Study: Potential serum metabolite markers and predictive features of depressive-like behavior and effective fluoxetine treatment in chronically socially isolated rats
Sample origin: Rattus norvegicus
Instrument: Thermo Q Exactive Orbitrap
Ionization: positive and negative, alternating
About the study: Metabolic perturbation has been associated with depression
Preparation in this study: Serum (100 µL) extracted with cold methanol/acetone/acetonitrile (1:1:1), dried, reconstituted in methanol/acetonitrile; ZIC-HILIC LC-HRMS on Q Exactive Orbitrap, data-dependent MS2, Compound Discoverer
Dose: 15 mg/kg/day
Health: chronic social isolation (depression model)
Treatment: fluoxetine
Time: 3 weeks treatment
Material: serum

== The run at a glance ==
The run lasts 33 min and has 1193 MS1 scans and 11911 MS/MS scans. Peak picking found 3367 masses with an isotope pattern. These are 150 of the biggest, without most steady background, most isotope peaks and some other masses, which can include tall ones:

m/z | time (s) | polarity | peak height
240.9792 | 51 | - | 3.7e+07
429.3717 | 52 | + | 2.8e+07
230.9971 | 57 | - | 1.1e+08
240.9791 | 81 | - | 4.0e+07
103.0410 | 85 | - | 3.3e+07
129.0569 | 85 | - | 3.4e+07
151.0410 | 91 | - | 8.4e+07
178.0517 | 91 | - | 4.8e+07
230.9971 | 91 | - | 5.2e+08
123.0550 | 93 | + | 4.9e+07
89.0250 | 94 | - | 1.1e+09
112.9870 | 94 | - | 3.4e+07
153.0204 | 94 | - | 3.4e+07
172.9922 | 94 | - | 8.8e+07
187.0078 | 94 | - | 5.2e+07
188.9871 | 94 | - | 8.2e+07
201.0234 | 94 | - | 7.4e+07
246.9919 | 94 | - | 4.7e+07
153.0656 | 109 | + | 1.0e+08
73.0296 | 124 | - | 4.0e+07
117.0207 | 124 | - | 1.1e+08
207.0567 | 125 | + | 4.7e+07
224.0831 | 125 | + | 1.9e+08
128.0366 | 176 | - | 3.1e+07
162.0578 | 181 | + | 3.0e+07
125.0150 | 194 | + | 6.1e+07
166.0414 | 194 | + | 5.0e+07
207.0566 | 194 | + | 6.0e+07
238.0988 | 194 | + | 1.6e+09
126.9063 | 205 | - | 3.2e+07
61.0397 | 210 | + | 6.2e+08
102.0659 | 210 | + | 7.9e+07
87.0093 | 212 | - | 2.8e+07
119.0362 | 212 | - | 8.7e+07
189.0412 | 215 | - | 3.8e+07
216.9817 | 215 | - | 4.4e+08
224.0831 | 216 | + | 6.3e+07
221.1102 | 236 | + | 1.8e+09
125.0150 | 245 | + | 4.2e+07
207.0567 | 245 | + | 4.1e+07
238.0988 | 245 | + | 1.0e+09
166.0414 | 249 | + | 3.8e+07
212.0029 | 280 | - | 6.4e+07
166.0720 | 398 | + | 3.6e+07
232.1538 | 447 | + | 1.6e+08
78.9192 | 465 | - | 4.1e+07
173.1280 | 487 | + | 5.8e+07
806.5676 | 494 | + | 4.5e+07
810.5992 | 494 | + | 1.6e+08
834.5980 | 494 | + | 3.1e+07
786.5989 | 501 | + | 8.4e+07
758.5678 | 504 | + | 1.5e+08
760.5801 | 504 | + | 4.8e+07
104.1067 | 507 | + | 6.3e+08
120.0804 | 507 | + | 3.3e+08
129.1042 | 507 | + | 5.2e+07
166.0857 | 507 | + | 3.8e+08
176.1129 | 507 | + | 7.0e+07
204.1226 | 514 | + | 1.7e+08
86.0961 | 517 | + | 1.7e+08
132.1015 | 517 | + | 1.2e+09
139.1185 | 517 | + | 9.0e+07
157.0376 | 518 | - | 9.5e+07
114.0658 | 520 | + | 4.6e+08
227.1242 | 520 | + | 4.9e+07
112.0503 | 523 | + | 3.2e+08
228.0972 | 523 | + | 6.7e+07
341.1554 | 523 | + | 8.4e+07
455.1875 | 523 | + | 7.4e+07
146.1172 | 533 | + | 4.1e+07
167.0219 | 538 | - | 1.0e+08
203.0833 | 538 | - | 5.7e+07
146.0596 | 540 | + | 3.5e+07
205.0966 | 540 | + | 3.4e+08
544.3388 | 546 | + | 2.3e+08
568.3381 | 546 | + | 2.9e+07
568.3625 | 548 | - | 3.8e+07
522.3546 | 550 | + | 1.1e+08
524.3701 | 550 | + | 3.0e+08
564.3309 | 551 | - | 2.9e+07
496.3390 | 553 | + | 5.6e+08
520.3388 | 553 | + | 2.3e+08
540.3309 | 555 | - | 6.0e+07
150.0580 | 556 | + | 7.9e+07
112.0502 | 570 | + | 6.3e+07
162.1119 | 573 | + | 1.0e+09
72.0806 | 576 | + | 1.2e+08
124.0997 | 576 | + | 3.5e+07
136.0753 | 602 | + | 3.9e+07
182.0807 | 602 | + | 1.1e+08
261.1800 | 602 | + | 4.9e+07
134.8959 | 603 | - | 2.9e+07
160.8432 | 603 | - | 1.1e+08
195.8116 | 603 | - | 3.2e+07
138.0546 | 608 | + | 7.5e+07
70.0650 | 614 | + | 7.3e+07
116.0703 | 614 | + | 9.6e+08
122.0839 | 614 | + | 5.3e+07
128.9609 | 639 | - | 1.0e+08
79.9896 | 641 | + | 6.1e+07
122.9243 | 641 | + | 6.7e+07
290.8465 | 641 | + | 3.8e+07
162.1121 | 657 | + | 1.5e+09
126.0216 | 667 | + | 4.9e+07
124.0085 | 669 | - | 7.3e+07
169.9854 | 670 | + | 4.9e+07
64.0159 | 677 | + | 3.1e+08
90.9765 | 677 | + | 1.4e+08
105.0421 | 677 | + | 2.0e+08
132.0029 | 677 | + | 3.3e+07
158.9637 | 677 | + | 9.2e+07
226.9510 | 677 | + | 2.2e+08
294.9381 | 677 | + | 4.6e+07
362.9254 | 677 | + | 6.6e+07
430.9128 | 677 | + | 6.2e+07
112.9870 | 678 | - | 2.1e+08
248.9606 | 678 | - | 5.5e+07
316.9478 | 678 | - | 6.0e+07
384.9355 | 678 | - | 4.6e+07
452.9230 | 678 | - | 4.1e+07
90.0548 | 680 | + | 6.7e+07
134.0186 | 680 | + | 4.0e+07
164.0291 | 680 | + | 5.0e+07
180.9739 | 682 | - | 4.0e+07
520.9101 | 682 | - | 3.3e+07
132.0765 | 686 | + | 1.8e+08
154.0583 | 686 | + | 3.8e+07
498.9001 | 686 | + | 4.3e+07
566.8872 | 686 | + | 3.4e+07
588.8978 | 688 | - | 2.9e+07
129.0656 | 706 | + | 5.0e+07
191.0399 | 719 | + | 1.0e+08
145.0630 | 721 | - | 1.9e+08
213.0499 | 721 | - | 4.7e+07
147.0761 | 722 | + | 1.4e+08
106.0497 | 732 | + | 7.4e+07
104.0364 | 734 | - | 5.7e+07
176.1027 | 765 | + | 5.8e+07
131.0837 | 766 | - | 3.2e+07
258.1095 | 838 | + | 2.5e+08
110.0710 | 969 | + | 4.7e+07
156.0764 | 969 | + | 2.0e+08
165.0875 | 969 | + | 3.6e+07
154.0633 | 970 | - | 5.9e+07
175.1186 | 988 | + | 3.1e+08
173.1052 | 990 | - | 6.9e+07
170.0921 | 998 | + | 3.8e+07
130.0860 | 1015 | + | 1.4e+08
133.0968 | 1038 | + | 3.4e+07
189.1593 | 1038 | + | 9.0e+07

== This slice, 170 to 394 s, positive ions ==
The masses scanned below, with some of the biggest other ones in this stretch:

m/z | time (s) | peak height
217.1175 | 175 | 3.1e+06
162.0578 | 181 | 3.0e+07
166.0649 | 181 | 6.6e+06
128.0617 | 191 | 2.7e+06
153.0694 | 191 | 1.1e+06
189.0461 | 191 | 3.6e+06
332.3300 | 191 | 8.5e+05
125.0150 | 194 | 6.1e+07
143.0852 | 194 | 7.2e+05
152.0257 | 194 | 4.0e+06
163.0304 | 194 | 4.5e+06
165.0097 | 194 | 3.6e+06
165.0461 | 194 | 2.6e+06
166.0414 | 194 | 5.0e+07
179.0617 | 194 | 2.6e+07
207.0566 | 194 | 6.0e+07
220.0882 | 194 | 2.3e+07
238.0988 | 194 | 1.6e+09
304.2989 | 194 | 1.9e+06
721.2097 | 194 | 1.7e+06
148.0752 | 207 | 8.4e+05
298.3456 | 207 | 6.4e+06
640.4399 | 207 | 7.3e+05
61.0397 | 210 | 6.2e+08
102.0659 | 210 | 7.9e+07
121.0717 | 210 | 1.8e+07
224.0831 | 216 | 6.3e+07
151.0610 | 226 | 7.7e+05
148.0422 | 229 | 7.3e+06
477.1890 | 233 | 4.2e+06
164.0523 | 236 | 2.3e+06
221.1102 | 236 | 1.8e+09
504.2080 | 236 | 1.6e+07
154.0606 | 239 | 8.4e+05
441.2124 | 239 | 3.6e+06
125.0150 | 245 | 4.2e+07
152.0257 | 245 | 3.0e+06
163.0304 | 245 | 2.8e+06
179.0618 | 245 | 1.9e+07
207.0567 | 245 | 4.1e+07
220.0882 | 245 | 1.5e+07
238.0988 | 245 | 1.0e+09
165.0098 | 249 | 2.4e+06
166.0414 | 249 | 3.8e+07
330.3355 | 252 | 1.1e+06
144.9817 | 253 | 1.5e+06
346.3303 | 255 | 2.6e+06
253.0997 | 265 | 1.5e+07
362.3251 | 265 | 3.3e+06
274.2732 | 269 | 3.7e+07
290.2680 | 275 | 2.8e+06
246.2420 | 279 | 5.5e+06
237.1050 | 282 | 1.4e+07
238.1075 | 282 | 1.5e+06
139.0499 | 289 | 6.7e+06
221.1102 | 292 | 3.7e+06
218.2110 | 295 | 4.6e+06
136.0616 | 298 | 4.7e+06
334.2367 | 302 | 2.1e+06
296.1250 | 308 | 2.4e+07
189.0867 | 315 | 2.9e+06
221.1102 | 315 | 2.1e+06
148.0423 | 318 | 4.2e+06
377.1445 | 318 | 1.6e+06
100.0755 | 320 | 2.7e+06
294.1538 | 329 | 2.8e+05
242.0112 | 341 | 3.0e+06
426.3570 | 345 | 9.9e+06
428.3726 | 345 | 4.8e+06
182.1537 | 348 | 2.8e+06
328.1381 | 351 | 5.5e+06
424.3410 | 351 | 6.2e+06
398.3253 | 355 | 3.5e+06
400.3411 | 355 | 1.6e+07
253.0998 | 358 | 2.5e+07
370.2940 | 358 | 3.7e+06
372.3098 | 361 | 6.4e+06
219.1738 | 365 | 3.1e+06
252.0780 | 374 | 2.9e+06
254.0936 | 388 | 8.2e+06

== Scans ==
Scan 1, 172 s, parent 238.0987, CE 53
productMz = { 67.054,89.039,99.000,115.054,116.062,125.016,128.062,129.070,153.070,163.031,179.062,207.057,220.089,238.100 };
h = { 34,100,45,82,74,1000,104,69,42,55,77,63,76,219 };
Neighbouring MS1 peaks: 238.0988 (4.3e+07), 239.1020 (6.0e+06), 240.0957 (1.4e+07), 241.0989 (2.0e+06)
C13H16ClNO, seen as [M+H]+. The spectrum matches Ketamine, CNC1(c2ccccc2Cl)CCCCC1=O (MSI level 2).
Peak formulas, by exact mass:
- 67.054 = C5H7+ loss of C8H10ClNO
- 89.039 = C7H5+ loss of C6H12ClNO
- 99.000 = C5H4Cl+ loss of C8H13NO
- 115.054 = C9H7+ loss of C4H10ClNO
- 125.016 = C7H6Cl+ chlorobenzyl
- 128.062 = C10H8+•
- 129.070 = C10H9+ loss of C3H8ClNO
- 163.031 = C10H8Cl+ loss of C3H9NO
- 238.100 = C13H17ClNO+ precursor

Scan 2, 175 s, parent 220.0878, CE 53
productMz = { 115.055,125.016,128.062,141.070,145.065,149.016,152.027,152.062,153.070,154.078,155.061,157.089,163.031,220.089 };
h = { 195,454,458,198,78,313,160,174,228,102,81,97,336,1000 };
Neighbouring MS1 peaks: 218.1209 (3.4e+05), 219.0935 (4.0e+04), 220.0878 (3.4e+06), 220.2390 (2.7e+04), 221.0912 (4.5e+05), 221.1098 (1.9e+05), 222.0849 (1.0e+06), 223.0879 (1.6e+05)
Appears at about the same time as scan 1, and the two masses fit one molecule, C13H16ClNO, as [M+H]+ there and [M+H-H2O]+ here. [M+H-H2O]+ of C13H16ClNO, probably Ketamine, CNC1(c2ccccc2Cl)CCCCC1=O. (p = 0.73).
Candidates for C13H16ClNO [M+H-H2O]+, with the chance of each:
- Ketamine, CNC1(c2ccccc2Cl)CCCCC1=O 0.73
- 1-(2-chlorophenyl)-2-methyliminocyclohexan-1-ol, CN=C1CCCCC1(O)c1ccccc1Cl 0.04
- other 0.23
Peak formulas, by exact mass:
- 115.055 = C9H7+ loss of C4H8ClN
- 125.016 = C7H6Cl+ chlorobenzyl
- 128.062 = C10H8+•
- 141.070 = C11H9+ loss of C2H6ClN
- 149.016 = C9H6Cl+ loss of C4H9N
- 152.027 = C8H7ClN+ loss of C5H8
- 154.078 = C12H10+•
- 157.089 = C11H11N+•
- 163.031 = C10H8Cl+ loss of C3H7N
- 220.089 = C13H15ClN+ precursor

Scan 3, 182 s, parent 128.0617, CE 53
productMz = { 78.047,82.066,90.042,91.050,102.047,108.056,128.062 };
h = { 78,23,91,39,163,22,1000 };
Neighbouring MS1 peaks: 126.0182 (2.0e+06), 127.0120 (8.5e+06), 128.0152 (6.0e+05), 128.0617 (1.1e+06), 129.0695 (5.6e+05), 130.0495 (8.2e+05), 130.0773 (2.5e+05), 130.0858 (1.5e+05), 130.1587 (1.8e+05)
Comes out with scan 1, whose fragments include this mass, so it may be a piece formed before the scan. Without that clue: Mass differences fit HF to 108.056.

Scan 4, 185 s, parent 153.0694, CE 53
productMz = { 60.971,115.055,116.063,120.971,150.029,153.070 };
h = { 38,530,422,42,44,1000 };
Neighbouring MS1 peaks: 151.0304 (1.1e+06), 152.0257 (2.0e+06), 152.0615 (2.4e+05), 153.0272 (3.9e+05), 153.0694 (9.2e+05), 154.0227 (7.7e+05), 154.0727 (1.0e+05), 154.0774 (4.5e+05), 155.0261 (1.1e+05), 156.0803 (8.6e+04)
Ion formula C12H9+; adduct and structure open. (p = 0.90).
Peak formulas, by exact mass:
- 115.055 = C9H7+ loss of C3H2
- 153.070 = C12H9+ precursor

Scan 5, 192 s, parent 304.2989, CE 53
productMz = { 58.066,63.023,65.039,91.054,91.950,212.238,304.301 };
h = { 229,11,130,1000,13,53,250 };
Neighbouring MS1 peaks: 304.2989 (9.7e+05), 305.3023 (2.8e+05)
Ion formula C21H38N+; adduct and structure open. (p = 1.00).
Peak formulas, by exact mass:
- 58.066 = C3H8N+
- 65.039 = C5H5+
- 91.054 = C7H7+
- 212.238 = C14H30N+ loss of C7H8
- 304.301 = C21H38N+ precursor

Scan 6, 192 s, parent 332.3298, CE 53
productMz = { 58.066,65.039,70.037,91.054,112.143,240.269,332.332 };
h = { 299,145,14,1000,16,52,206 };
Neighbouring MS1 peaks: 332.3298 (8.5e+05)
[M]+ of C23H42N: Benzyl-dimethyl-tetradecylammonium, CCCCCCCCCCCCCC[N+](C)(C)Cc1ccccc1, or an isomer much like it. (p = 0.94).
Peak formulas, by exact mass:
- 58.066 = C3H8N+
- 65.039 = C5H5+
- 91.054 = C7H7+
- 240.269 = C16H34N+ loss of C7H8
- 332.332 = C23H42N+ precursor

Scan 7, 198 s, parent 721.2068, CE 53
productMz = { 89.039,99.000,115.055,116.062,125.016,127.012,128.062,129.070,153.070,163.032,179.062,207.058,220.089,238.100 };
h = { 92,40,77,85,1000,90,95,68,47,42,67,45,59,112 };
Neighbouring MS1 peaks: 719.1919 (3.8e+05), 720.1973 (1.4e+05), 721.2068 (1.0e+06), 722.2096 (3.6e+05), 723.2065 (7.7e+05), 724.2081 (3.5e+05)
Unassigned.

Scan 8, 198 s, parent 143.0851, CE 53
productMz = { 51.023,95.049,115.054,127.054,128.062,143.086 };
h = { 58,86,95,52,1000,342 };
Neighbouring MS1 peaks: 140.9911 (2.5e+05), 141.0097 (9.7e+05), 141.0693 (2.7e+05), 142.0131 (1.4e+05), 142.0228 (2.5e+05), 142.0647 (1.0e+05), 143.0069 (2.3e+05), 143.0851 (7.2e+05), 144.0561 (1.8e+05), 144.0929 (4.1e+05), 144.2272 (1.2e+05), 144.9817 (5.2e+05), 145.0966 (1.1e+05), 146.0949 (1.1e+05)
Ion formula C11H11+; adduct and structure open. (p = 1.00).
Peak formulas, by exact mass:
- 51.023 = C4H3+ loss of C7H8
- 115.054 = C9H7+ loss of C2H4
- 127.054 = C10H7+ loss of CH4
- 128.062 = C10H8+•
- 143.086 = C11H11+ precursor

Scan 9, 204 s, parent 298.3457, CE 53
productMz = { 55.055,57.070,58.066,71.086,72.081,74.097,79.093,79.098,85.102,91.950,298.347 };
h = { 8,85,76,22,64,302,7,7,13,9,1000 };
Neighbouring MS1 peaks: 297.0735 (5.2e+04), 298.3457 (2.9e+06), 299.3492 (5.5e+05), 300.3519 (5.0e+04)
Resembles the [M]+ spectrum of cetrimonium (CCCCCCCCCCCCCCCC[N+](C)(C)C, m/z 284.3312); the precursor differs by +CH2. Ion formula C20H44N+. Reads as one more CH2 (methylated form or homolog).
Peak formulas, by exact mass:
- 55.055 = C4H7+
- 57.070 = C4H9+
- 58.066 = C3H8N+
- 71.086 = C5H11+
- 72.081 = C4H10N+
- 74.097 = C4H12N+
- 85.102 = C6H13+
- 298.347 = C20H44N+ precursor

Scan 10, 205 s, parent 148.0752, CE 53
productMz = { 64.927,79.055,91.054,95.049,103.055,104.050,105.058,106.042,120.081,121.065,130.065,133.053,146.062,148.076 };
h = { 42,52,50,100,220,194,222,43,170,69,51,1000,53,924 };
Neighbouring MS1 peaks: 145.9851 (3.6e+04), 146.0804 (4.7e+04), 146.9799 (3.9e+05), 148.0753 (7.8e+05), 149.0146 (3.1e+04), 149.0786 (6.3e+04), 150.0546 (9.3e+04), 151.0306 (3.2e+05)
Likely formula C9H9NO ([M+H]+, ion C9H10NO+). (p = 0.98).
Peak formulas, by exact mass:
- 79.055 = C6H7+ loss of C3H3NO
- 91.054 = C7H7+ loss of C2H3NO
- 95.049 = C6H7O+ loss of C3H3N
- 103.055 = C8H7+ loss of CH3NO
- 104.050 = C7H6N+ loss of C2H4O
- 105.058 = C7H7N+•
- 120.081 = C8H10N+ loss of CO
- 121.065 = C8H9O+ loss of HCN
- 130.065 = C9H8N+ loss of H2O
- 133.053 = C8H7NO+•
- 148.076 = C9H10NO+ precursor

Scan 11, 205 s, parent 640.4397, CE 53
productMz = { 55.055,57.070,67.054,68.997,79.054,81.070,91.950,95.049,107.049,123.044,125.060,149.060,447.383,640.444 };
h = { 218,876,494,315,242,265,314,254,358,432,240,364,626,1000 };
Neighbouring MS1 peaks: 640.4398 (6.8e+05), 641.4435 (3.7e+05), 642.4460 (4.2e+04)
Likely formula C35H58O9 ([M+NH4]+, ion C35H62NO9+). (p = 0.92).
Candidates for C35H58O9 [M+NH4]+, with the chance of each:
- CCCCCCCCCCCCCCCCCCCCCC(=O)Cc1cc(O)cc(OC2OC(C(=O)O)C(O)C(O)C2O)c1 (in silico) 0.22
- other 0.78
Peak formulas, by exact mass:
- 55.055 = C4H7+
- 57.070 = C4H9+
- 67.054 = C5H7+
- 68.997 = C3HO2+
- 79.054 = C6H7+
- 81.070 = C6H9+
- 95.049 = C6H7O+
- 107.049 = C7H7O+
- 123.044 = C7H7O2+
- 125.060 = C7H9O2+
- 149.060 = C9H9O2+
- 447.383 = C29H51O3+ loss of C6H11NO6
- 640.444 = C35H62NO9+ precursor

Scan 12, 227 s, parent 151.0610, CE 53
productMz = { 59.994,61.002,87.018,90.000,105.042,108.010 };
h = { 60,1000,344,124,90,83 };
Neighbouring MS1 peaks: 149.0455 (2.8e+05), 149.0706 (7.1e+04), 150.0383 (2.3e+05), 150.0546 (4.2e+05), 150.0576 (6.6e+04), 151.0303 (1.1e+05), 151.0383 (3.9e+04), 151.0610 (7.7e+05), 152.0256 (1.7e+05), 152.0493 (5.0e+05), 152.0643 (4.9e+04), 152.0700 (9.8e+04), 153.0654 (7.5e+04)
Ion formula C6H7N4O+; adduct and structure open. A better scan would help confirm this. Much of the strong signal is not assigned to this ion.

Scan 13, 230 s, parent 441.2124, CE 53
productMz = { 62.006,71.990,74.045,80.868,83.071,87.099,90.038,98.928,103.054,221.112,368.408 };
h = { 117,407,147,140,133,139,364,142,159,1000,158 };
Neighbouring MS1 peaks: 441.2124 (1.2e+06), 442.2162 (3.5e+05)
Ion formula C24H33N4S2+; adduct and structure open. (p = 0.96).
Peak formulas, by exact mass:
- 62.006 = CH4NS+
- 71.990 = C2H2NS+
- 90.038 = C3H8NS+
- 103.054 = C8H7+
- 221.112 = C12H17N2S+

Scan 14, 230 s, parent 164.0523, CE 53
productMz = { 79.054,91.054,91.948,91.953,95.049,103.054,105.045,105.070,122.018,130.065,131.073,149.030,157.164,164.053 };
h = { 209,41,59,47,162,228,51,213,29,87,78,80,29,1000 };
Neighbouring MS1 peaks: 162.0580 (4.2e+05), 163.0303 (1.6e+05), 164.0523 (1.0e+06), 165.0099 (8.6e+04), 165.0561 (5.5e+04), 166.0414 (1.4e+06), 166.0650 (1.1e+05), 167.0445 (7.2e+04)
Ion formula C9H10NS+; adduct and structure open. (p = 0.97).
Peak formulas, by exact mass:
- 79.054 = C6H7+ loss of C3H3NS
- 91.054 = C7H7+ loss of C2H3NS
- 103.054 = C8H7+ loss of CH3NS
- 105.070 = C8H9+ loss of CHNS
- 122.018 = C7H6S+•
- 130.065 = C9H8N+ loss of H2S
- 131.073 = C9H9N+•
- 149.030 = C8H7NS+•
- 164.053 = C9H10NS+ precursor

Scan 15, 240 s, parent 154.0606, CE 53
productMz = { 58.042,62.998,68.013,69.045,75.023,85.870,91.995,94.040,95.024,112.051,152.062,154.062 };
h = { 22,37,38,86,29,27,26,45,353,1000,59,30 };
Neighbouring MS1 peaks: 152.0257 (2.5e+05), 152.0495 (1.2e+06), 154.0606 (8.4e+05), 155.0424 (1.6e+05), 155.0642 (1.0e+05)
Likely formula C6H7N3O2 ([M+H]+, ion C6H8N3O2+). (p = 0.96).
Candidates for C6H7N3O2 [M+H]+, with the chance of each:
- N-(2-oxo-1H-pyrimidin-6-yl)acetamide, CC(=O)Nc1ccnc(=O)[nH]1 0.49
- 1-acetyl-4-aminopyrimidin-2-one, CC(=O)n1ccc(N)nc1=O 0.03
- other 0.48
Peak formulas, by exact mass:
- 69.045 = C3H5N2+ loss of C3H3NO2
- 94.040 = C4H4N3+ loss of C2H4O2
- 95.024 = C4H3N2O+ loss of C2H5NO
- 112.051 = C4H6N3O+ loss of C2H2O
- 154.062 = C6H8N3O2+ precursor

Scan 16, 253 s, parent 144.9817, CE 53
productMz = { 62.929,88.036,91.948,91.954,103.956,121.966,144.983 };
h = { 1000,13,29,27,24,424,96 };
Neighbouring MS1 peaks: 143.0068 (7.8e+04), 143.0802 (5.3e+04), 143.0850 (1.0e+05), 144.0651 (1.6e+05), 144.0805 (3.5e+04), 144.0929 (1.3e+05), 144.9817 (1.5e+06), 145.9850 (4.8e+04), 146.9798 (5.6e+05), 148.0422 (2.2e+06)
Likely inorganic or metal-containing ion. (p = 0.80)

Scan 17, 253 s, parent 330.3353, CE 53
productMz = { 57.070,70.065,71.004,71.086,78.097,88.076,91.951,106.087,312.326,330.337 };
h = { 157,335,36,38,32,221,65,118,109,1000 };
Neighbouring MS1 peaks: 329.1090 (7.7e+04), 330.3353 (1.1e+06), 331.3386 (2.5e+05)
Ion formula C20H44NO2+; adduct and structure open. (p = 1.00).
Peak formulas, by exact mass:
- 57.070 = C4H9+
- 71.086 = C5H11+
- 312.326 = C20H42NO+ loss of H2O
- 330.337 = C20H44NO2+ precursor

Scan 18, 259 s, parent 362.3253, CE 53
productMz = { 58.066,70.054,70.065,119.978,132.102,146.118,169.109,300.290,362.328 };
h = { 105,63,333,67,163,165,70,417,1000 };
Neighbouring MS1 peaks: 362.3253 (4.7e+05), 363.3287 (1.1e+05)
Ion formula C20H44NO4+; adduct and structure open. (p = 0.93). Likely class: Organonitrogen compounds.
Peak formulas, by exact mass:
- 58.066 = C3H8N+
- 70.065 = C4H8N+
- 132.102 = C6H14NO2+
- 146.118 = C7H16NO2+
- 300.290 = C18H38NO2+ loss of C2H6O2
- 362.328 = C20H44NO4+ precursor

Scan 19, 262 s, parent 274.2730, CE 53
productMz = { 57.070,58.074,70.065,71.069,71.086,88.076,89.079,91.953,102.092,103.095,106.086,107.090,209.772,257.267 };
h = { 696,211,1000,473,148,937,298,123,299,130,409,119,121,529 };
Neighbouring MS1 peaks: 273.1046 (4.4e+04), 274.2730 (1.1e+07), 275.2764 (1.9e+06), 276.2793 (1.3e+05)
Ion formula C16H36NO2+; adduct and structure open. (p = 0.99).
Peak formulas, by exact mass:
- 57.070 = C4H9+
- 71.086 = C5H11+

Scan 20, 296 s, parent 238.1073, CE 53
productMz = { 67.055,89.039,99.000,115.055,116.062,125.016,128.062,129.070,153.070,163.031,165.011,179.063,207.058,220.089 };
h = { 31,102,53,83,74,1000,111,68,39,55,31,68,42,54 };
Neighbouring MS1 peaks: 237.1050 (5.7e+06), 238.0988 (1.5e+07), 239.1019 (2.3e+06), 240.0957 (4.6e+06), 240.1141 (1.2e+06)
Unassigned. The spectrum may be mixed.

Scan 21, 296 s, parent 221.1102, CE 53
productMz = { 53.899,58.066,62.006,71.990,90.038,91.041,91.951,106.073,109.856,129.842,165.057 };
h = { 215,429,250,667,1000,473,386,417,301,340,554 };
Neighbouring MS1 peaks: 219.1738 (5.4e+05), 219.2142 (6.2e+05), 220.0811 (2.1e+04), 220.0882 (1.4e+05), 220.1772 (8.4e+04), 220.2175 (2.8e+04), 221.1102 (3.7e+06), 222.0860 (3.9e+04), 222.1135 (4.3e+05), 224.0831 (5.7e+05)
Ion formula C12H17N2S+; adduct and structure open. A better scan would help confirm this.

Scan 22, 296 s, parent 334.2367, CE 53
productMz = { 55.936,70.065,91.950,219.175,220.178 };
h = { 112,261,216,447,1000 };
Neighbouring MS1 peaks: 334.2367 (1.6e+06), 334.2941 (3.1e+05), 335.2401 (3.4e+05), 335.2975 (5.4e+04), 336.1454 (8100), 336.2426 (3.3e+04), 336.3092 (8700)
Best ion formula, uncertain: C20H32NO3+. A better scan would help confirm this. Much of the strong signal is not assigned to this ion.

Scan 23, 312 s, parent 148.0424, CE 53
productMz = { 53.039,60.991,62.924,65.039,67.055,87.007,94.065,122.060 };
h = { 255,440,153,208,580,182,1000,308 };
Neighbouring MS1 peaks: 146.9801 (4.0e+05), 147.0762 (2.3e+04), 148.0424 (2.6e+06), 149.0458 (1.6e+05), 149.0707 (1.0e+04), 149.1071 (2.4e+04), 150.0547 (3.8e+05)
Ion formula C5H10NO2S+; adduct and structure open. A better scan would help confirm this. Much of the strong signal is not assigned to this ion.

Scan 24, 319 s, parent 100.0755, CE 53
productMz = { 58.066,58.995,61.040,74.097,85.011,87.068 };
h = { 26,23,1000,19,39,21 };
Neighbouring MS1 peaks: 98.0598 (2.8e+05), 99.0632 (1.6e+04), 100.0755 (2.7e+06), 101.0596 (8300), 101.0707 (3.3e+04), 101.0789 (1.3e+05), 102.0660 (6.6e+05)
Best ion formula, uncertain: C5H10NO+. A better scan would help confirm this. Much of the strong signal is not assigned to this ion.

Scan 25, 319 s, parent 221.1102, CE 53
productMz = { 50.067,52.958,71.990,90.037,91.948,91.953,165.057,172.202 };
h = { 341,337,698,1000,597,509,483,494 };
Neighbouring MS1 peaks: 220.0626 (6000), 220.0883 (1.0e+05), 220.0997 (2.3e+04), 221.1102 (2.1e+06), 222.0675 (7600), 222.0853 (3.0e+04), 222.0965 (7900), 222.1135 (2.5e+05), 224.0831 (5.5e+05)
Tentatively Xylazine, Cc1cccc(C)c1NC1=NCCCS1 (C12H16N2S, [M+H]+). Much of the strong signal is not assigned to this ion.

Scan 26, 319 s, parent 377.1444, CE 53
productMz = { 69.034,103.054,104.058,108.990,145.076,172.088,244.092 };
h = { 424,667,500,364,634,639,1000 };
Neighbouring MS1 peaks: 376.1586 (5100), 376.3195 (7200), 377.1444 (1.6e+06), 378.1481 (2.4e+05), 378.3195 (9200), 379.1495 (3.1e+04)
Best ion formula, uncertain: C17H21N4O6+. (p = 0.72).
Peak formulas, by exact mass:
- 69.034 = C4H5O+
- 103.054 = C8H7+
- 145.076 = C9H9N2+
- 172.088 = C10H10N3+

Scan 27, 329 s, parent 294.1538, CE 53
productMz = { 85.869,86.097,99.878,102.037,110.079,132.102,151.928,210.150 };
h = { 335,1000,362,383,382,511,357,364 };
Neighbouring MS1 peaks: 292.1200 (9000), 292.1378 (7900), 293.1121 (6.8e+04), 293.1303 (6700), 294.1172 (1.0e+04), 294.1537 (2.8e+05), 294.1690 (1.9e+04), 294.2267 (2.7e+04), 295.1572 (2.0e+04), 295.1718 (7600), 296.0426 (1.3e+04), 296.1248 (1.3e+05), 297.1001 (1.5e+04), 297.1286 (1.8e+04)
Best ion formula, uncertain: C12H24NO7+. A better scan would help confirm this.

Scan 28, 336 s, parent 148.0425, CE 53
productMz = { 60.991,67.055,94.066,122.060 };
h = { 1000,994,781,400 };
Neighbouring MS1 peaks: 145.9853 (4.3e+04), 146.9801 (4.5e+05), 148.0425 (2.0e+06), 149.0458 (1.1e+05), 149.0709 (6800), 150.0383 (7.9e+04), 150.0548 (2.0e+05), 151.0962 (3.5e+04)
Best ion formula, uncertain: C5H10NO2S+. Much of the strong signal is not assigned to this ion.

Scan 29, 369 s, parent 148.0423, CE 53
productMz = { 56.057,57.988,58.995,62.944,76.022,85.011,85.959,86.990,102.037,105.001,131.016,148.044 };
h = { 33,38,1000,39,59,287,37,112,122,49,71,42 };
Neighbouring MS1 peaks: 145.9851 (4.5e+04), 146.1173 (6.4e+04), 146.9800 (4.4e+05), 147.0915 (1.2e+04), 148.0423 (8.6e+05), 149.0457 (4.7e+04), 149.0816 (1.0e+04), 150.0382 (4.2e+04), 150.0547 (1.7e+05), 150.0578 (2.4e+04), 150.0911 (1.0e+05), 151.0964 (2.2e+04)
Ion formula C5H10NO2S+; adduct and structure open. (p = 1.00).
Peak formulas, by exact mass:
- 58.995 = C2H3S+ loss of C3H7NO2
- 76.022 = C2H6NS+ loss of C3H4O2
- 85.011 = C4H5S+ loss of CH5NO2
- 86.990 = C3H3OS+ loss of C2H7NO
- 102.037 = C4H8NS+ loss of CH2O2
- 105.001 = C3H5O2S+ loss of C2H5N
- 131.016 = C5H7O2S+ loss of NH3
- 148.044 = C5H10NO2S+ precursor

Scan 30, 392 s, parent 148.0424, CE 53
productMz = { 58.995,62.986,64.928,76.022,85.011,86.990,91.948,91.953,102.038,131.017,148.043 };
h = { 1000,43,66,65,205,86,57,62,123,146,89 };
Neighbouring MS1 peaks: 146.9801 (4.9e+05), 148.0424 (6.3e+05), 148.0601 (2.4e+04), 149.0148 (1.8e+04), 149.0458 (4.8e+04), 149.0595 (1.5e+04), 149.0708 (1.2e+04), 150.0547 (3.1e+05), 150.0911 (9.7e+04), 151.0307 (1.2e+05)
Ion formula C5H10NO2S+; adduct and structure open. (p = 1.00).
Peak formulas, by exact mass:
- 58.995 = C2H3S+ loss of C3H7NO2
- 76.022 = C2H6NS+ loss of C3H4O2
- 85.011 = C4H5S+ loss of CH5NO2
- 86.990 = C3H3OS+ loss of C2H7NO
- 102.038 = C4H8NS+ loss of CH2O2
- 131.017 = C5H7O2S+ loss of NH3
- 148.043 = C5H10NO2S+ precursor

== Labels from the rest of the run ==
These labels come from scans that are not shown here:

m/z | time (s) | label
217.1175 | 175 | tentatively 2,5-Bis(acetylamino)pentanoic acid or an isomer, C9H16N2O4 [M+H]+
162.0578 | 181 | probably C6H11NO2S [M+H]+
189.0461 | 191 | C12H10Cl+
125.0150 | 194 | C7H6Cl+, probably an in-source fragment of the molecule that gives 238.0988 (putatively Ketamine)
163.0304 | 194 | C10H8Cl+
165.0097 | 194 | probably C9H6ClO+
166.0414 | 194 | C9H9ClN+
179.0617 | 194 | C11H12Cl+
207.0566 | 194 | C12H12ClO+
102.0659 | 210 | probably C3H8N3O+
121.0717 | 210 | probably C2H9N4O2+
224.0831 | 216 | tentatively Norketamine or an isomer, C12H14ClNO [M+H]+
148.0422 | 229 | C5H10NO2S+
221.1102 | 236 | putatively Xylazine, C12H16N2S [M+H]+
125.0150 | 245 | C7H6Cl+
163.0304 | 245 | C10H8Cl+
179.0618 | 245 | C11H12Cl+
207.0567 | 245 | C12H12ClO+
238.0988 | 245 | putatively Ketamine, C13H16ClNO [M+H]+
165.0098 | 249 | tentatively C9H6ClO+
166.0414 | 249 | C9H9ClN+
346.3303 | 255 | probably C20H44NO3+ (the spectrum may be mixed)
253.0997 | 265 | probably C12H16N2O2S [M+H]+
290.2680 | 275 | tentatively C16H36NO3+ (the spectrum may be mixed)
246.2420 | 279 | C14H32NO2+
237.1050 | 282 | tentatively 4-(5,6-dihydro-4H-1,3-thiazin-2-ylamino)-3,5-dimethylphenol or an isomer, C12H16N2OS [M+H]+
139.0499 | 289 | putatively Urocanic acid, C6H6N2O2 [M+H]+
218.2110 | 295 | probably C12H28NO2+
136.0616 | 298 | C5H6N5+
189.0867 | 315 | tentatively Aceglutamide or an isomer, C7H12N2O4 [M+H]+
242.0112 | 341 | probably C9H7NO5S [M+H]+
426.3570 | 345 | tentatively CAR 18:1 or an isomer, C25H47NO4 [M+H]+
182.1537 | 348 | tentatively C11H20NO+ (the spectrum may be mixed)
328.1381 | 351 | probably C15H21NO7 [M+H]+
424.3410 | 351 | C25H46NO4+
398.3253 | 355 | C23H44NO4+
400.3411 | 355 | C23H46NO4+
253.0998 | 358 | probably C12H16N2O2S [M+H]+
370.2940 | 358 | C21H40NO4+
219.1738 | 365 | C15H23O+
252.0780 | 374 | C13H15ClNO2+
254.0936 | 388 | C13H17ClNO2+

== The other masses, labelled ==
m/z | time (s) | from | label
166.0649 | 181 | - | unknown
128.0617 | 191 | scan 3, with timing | probably an in-source fragment of the molecule that gives 238.0988 (putatively Ketamine)
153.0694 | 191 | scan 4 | C12H9+
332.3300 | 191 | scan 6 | Benzyl-dimethyl-tetradecylammonium or an isomer, C23H42N [M]+, usually a lab contaminant
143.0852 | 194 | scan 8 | C11H11+
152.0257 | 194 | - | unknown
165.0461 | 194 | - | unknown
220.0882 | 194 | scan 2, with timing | probably [M+H-H2O]+ of the molecule that gives 238.0988 (putatively Ketamine)
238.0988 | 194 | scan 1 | putatively Ketamine, C13H16ClNO [M+H]+
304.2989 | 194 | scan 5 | C21H38N+
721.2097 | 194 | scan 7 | unknown
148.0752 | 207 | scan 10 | probably C9H9NO [M+H]+
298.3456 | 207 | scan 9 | C20H44N+
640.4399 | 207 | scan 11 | probably C35H58O9 [M+NH4]+
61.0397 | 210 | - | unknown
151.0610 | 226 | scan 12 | probably C6H7N4O+ (the spectrum may be mixed)
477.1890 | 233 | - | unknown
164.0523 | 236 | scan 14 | C9H10NS+
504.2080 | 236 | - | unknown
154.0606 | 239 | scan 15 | probably C6H7N3O2 [M+H]+
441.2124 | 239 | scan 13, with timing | probably [2M+H]+ of the molecule that gives 221.1102 (putatively Xylazine)
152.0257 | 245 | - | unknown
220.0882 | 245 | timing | probably [M+H-H2O]+ of the molecule that gives 238.0988 (putatively Ketamine)
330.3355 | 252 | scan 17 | C20H44NO2+
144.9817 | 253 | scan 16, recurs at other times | probably an inorganic or metal-containing ion (perhaps background, or a peak's tail)
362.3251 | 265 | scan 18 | C20H44NO4+
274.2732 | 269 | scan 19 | C16H36NO2+
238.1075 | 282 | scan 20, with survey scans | probably an isotope peak of 237.1050
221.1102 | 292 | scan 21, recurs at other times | probably C12H17N2S+ (perhaps background, or a peak's tail)
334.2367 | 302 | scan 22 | tentatively C20H32NO3+ (the spectrum may be mixed)
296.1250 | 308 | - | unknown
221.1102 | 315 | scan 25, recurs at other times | tentatively Xylazine, C12H16N2S [M+H]+ (the spectrum may be mixed) (perhaps background, or a peak's tail)
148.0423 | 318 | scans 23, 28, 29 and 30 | probably C5H10NO2S+ (the spectrum may be mixed)
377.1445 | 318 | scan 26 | tentatively C17H21N4O6+
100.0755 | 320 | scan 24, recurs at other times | tentatively C5H10NO+ (the spectrum may be mixed) (perhaps background, or a peak's tail)
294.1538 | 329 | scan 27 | tentatively C12H24NO7+
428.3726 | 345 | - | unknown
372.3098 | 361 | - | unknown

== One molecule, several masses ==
- At 194 s, 4 masses probably come from one molecule, putatively Ketamine (C13H16ClNO): 238.0988 [M+H]+, 220.0882 [M+H-H2O]+, 125.0150 fragment and 128.0617 fragment.
- At 236 s, 2 masses probably come from one molecule, putatively Xylazine (C12H16N2S): 221.1102 [M+H]+ and 441.2124 [2M+H]+.
- At 245 s, 2 masses probably come from one molecule, putatively Ketamine (C13H16ClNO): 238.0988 [M+H]+ and 220.0882 [M+H-H2O]+.